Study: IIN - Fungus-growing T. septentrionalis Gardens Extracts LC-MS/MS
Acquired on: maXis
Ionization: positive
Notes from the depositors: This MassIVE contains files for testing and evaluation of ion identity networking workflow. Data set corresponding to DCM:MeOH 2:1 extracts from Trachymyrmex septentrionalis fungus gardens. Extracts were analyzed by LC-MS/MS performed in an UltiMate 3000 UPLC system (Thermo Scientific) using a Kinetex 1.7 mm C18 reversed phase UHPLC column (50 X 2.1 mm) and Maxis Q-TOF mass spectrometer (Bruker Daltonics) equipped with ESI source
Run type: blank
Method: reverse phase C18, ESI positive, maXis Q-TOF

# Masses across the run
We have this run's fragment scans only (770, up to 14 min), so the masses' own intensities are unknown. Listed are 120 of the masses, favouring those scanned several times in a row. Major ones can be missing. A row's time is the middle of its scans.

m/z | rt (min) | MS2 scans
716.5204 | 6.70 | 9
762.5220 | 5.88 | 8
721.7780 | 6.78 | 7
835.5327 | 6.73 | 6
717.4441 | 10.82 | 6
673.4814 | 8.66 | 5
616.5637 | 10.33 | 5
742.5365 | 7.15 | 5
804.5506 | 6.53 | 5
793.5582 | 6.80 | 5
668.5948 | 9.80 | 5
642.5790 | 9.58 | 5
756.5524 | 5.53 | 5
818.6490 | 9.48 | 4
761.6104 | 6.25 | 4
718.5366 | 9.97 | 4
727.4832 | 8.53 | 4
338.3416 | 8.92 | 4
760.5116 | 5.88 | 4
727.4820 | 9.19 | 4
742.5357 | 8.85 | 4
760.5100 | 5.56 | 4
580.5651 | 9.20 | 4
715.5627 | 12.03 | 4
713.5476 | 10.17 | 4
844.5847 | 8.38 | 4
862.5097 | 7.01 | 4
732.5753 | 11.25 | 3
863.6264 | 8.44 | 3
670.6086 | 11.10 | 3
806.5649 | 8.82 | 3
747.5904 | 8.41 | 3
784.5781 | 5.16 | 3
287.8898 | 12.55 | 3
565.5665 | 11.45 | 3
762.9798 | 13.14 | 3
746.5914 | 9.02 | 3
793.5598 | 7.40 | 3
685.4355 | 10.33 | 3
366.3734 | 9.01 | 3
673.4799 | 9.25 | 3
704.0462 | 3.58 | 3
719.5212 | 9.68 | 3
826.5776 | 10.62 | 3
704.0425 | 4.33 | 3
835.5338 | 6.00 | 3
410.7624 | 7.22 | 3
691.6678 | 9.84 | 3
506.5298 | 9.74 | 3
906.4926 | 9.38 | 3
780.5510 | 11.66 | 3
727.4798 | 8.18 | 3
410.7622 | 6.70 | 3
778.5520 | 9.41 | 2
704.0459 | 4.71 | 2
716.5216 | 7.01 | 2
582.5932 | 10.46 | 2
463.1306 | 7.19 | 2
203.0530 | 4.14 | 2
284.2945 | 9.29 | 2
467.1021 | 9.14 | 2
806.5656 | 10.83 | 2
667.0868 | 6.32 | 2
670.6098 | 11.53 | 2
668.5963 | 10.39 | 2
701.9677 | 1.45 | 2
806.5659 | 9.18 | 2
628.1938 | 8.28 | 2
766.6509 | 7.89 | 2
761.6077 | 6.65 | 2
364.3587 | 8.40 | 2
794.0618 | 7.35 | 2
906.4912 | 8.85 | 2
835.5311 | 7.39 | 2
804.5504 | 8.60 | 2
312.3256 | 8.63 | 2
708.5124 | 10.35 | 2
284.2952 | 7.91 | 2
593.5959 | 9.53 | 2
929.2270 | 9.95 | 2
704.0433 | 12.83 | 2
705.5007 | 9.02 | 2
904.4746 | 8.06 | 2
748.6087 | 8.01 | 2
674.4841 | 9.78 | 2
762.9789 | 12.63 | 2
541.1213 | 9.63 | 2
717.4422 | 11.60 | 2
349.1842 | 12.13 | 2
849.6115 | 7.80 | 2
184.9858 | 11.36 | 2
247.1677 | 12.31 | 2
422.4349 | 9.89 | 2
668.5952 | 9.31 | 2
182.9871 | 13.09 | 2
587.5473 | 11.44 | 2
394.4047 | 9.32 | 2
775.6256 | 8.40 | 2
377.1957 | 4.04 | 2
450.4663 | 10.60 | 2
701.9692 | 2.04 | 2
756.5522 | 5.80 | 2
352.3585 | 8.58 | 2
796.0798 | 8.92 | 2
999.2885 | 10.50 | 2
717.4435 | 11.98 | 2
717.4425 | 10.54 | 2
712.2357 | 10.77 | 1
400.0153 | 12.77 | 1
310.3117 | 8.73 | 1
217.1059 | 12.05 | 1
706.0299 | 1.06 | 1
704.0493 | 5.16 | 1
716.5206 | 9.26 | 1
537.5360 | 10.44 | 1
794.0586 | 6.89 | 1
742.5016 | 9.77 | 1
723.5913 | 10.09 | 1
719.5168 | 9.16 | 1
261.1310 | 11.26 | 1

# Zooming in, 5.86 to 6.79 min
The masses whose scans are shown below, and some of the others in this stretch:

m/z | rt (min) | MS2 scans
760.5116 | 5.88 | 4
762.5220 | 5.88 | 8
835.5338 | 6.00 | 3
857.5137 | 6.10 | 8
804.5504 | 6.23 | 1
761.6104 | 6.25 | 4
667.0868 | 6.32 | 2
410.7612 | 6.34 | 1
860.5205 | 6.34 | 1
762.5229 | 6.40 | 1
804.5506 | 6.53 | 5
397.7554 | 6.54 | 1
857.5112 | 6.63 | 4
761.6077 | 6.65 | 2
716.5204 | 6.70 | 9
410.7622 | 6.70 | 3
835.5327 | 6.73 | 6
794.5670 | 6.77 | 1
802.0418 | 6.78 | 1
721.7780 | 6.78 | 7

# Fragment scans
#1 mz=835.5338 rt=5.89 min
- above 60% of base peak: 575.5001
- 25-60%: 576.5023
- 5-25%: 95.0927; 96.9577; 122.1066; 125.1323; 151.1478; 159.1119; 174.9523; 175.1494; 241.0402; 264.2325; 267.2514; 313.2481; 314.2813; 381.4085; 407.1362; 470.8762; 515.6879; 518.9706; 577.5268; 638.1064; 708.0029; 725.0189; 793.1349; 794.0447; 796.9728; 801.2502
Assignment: Ion formula probably C43H80O13P+.

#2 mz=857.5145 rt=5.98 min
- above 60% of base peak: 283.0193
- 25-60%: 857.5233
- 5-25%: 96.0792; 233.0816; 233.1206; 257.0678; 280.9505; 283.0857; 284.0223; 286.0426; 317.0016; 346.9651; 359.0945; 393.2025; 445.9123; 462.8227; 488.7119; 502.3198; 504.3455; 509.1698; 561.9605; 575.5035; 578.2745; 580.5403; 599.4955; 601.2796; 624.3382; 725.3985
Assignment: Probably PI 34:2, C43H79O13P, as [M+Na]+.
Peaks:
233.0816 = C13H13O4+
725.3985 = C36H63NaO11P+
857.5233 = C43H79NaO13P+ (precursor)

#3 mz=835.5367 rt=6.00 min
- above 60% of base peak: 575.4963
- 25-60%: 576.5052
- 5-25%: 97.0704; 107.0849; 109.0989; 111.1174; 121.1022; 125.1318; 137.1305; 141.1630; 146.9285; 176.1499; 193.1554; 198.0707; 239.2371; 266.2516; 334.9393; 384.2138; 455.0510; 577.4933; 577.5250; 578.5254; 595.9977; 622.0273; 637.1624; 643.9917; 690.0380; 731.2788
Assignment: Tentatively the lipid PI 34:2 (C43H79O13P, [M+H]+).
Peaks:
107.0849 = C8H11+
111.1174 = C8H15+
121.1022 = C9H13+
125.1318 = C9H17+
141.1630 = C10H21+
239.2371 = C16H31O+

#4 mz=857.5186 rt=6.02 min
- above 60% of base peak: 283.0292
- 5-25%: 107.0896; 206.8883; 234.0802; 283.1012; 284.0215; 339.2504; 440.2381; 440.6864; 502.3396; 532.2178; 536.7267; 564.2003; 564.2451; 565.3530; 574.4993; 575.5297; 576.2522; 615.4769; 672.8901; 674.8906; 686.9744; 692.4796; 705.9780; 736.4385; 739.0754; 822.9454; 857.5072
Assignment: Ion formula probably C43H79NaO13P+. This scan alone may not settle the call.

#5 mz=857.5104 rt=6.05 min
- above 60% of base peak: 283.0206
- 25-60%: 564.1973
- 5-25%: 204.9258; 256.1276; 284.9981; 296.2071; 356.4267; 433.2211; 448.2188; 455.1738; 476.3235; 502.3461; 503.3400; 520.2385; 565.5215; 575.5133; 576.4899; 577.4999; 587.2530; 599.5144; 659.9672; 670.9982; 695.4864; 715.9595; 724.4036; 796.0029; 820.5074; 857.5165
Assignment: Tentatively the lipid PI 34:2 (C43H79O13P, [M+Na]+). This scan alone may not settle the call.
Peaks:
503.3400 = C30H47O6+
565.5215 = C36H69O4+
857.5165 = C43H79NaO13P+ (precursor)

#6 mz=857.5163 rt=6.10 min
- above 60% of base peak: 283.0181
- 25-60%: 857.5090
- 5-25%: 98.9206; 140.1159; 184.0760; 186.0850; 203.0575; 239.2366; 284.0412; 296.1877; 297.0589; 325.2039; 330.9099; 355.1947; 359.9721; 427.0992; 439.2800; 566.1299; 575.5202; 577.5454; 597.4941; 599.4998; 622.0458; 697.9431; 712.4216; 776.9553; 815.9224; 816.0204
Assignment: Tentatively the lipid PI 34:2 (C43H79O13P, [M+Na]+).
Peaks:
239.2366 = C16H31O+
283.0181 = C6H13NaO9P+
355.1947 = C15H31O9+
597.4941 = C34H71NaO4P+
857.5090 = C43H79NaO13P+ (precursor)

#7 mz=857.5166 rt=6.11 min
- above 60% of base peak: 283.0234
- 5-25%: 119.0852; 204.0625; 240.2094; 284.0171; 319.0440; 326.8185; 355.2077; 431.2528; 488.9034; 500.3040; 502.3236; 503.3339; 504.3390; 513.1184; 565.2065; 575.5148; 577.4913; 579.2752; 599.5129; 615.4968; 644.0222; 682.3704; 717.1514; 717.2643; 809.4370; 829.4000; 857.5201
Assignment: Probably PI 34:2, C43H79O13P, as [M+Na]+.
Peaks:
119.0852 = C9H11+
857.5201 = C43H79NaO13P+ (precursor)

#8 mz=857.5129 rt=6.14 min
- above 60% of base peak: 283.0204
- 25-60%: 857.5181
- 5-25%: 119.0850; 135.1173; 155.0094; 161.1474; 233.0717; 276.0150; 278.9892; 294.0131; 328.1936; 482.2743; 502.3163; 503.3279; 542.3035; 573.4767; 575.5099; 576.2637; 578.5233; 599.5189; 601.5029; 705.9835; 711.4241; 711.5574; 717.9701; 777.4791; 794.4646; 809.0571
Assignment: Probably PI 34:2, C43H79O13P, as [M+Na]+.
Peaks:
119.0850 = C9H11+
135.1173 = C10H15+
503.3279 = C28H49NaO4P+
857.5181 = C43H79NaO13P+ (precursor)

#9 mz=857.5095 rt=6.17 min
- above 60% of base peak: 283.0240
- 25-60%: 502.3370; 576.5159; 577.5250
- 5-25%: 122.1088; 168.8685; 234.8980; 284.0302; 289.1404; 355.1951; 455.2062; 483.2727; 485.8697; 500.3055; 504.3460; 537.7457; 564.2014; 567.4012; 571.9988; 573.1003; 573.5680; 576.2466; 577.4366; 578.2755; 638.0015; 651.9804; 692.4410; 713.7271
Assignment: Ion formula probably C43H79NaO13P+. This scan alone may not settle the call.

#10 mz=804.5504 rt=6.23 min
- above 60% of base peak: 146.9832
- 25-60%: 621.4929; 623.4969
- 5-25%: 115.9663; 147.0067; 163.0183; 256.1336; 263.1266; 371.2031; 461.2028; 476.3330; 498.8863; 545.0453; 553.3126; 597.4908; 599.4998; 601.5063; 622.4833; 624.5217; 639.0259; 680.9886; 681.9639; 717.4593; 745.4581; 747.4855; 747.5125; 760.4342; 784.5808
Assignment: Tentatively the lipid PC O-36:5;O (C44H80NO8P, [M+Na]+).
Peaks:
146.9832 = C4H4O4P+
256.1336 = C16H18NO2+

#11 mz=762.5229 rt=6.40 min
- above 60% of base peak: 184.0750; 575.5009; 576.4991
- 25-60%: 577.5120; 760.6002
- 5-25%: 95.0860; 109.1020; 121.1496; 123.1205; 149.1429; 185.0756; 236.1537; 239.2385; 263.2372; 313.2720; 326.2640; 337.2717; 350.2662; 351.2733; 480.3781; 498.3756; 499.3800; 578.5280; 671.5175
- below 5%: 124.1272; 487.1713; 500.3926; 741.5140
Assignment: PS 34:1, C40H76NO10P, [M+H]+; phosphatidylserine by its class-specific fragments. Sum composition; the individual chains are not resolved.
Peaks:
95.0860 = C7H11+
109.1020 = C8H13+
239.2385 = C16H31O+
263.2372 = C18H31O+
313.2720 = C19H37O3+
337.2717 = C21H37O3+
351.2733 = C18H39O6+
480.3781 = C25H55NO5P+
498.3756 = C28H52NO6+
500.3926 = C28H54NO6+
575.5009 = C37H67O4+
576.4991 = C36H66NO4+
578.5280 = C33H73NO4P+

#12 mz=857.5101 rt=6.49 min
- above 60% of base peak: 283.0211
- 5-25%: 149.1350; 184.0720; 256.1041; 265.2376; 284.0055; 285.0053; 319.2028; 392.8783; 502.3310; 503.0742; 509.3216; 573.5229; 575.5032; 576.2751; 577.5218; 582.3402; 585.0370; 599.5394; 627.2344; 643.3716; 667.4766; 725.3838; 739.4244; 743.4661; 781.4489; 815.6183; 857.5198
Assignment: Tentatively the lipid PI 34:2 (C43H79O13P, [M+Na]+). This scan alone may not settle the call.
Peaks:
577.5218 = C37H69O4+
857.5198 = C43H79NaO13P+ (precursor)

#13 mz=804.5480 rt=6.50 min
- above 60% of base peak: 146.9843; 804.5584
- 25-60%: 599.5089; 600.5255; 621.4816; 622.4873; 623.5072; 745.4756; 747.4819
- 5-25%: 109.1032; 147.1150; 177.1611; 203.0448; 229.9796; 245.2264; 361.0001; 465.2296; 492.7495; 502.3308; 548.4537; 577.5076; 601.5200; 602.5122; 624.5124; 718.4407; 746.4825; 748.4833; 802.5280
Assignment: C44H80NNaO8P+; most likely C44H80NO8P as [M+Na]+. No structure assigned.
Peaks:
146.9843 = C4H4O4P+
203.0448 = C6H13NaO4P+
245.2264 = C18H29+
599.5089 = C34H73NaO4P+
623.5072 = C41H67O4+
718.4407 = C38H66NNaO8P+ (C6H14 lost)
745.4756 = C41H71NaO8P+ (C3H9N lost)
804.5584 = C44H80NNaO8P+ (precursor)

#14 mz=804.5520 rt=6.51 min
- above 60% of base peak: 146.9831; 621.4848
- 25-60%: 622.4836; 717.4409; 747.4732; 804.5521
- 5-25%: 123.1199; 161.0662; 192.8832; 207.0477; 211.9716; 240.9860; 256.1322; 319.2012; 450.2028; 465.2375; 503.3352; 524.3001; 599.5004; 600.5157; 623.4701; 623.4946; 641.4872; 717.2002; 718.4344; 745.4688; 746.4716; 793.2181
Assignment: C44H80NNaO8P+; most likely C44H80NO8P as [M+Na]+. No structure assigned.
Peaks:
146.9831 = C4H4O4P+
211.9716 = C5H4NNaO5P+
240.9860 = C7H7NaO6P+
450.2028 = C21H34NNaO6P+
717.4409 = C39H67NaO8P+ (C5H13N lost)
746.4716 = C40H70NNaO8P+ (C4H10 lost)
804.5521 = C44H80NNaO8P+ (precursor)

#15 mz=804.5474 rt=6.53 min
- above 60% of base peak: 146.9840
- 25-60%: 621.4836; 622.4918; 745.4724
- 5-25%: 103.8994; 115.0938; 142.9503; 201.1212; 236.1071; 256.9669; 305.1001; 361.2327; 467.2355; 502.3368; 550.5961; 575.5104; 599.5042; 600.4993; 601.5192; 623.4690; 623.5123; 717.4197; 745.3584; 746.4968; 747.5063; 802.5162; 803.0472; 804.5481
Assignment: Ion formula probably C44H80NNaO8P+.
Peaks:
142.9503 = C2HNaO4P+
146.9840 = C4H4O4P+
236.1071 = C16H14NO+
361.2327 = C20H34NaO4+
550.5961 = C37H76NO+
745.4724 = C41H71NaO8P+ (C3H9N lost)
804.5481 = C44H80NNaO8P+ (precursor)

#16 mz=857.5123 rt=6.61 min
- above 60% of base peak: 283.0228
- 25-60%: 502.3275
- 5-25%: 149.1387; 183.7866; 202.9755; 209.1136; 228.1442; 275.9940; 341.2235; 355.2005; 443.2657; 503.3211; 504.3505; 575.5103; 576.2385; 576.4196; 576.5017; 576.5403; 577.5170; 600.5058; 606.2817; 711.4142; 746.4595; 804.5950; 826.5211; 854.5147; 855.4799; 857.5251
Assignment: Probably PI 34:2, C43H79O13P, as [M+Na]+.
Peaks:
202.9755 = C6H4O6P+
209.1136 = C10H18NaO3+
711.4142 = C36H65NaO10P+

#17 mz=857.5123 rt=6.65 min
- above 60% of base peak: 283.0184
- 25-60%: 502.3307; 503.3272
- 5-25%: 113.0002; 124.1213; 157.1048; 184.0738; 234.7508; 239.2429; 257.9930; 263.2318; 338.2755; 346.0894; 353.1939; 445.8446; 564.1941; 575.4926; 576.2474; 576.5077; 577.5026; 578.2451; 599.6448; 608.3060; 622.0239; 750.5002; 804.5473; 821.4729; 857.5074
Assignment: Probably PI 34:2, C43H79O13P, as [M+Na]+.
Peaks:
283.0184 = C6H13NaO9P+
503.3272 = C28H49NaO4P+
577.5026 = C33H69O7+
857.5074 = C43H79NaO13P+ (precursor)

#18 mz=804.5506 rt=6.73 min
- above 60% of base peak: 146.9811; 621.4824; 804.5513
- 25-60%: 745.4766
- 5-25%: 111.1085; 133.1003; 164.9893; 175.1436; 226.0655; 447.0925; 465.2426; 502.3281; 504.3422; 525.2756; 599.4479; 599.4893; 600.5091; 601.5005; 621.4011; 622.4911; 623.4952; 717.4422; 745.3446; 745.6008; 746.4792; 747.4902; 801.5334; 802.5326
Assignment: C44H80NNaO8P+; most likely C44H80NO8P as [M+Na]+. No structure assigned. Class: Glycerophospholipids.
Peaks:
133.1003 = C10H13+
146.9811 = C2H5NaO4P+
717.4422 = C39H67NaO8P+ (C5H13N lost)
745.4766 = C41H71NaO8P+ (C3H9N lost)
747.4902 = C41H73NaO8P+ (C3H7N lost)
804.5513 = C44H80NNaO8P+ (precursor)

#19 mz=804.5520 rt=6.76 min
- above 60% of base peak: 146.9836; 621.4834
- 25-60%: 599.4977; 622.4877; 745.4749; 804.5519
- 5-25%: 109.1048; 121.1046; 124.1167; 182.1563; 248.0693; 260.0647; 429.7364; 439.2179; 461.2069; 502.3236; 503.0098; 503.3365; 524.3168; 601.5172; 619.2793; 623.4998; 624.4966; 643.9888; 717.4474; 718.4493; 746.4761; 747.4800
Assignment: C44H80NNaO8P+; most likely C44H80NO8P as [M+Na]+. No structure assigned. Class: Glycerophospholipids.
Peaks:
146.9836 = C4H4O4P+
260.0647 = C8H16NNaO5P+
461.2069 = C23H35NaO6P+
502.3236 = C24H50NNaO6P+
717.4474 = C39H67NaO8P+ (C5H13N lost)
745.4749 = C41H71NaO8P+ (C3H9N lost)
804.5519 = C44H80NNaO8P+ (precursor)

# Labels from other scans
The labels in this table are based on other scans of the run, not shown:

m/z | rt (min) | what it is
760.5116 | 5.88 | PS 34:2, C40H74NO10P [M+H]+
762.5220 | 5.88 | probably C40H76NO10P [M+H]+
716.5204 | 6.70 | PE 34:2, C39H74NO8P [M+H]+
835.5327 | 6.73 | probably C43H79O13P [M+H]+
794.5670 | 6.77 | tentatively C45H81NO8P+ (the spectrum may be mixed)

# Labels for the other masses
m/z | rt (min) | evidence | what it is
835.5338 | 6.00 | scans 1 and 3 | tentatively PI 34:2, C43H79O13P [M+H]+
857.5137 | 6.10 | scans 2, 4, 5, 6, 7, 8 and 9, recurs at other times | likely PI 34:2, C43H79O13P [M+Na]+ (perhaps background, or a peak's tail)
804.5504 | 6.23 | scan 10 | tentatively PC O-36:5;O, C44H80NO8P [M+Na]+
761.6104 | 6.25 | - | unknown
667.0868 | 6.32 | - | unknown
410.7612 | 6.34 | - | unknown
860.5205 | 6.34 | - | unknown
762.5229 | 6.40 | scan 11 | PS 34:1, C40H76NO10P [M+H]+
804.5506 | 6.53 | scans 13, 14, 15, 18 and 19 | probably C44H80NO8P [M+Na]+
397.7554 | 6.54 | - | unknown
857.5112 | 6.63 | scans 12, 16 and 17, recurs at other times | likely PI 34:2, C43H79O13P [M+Na]+ (perhaps background, or a peak's tail)
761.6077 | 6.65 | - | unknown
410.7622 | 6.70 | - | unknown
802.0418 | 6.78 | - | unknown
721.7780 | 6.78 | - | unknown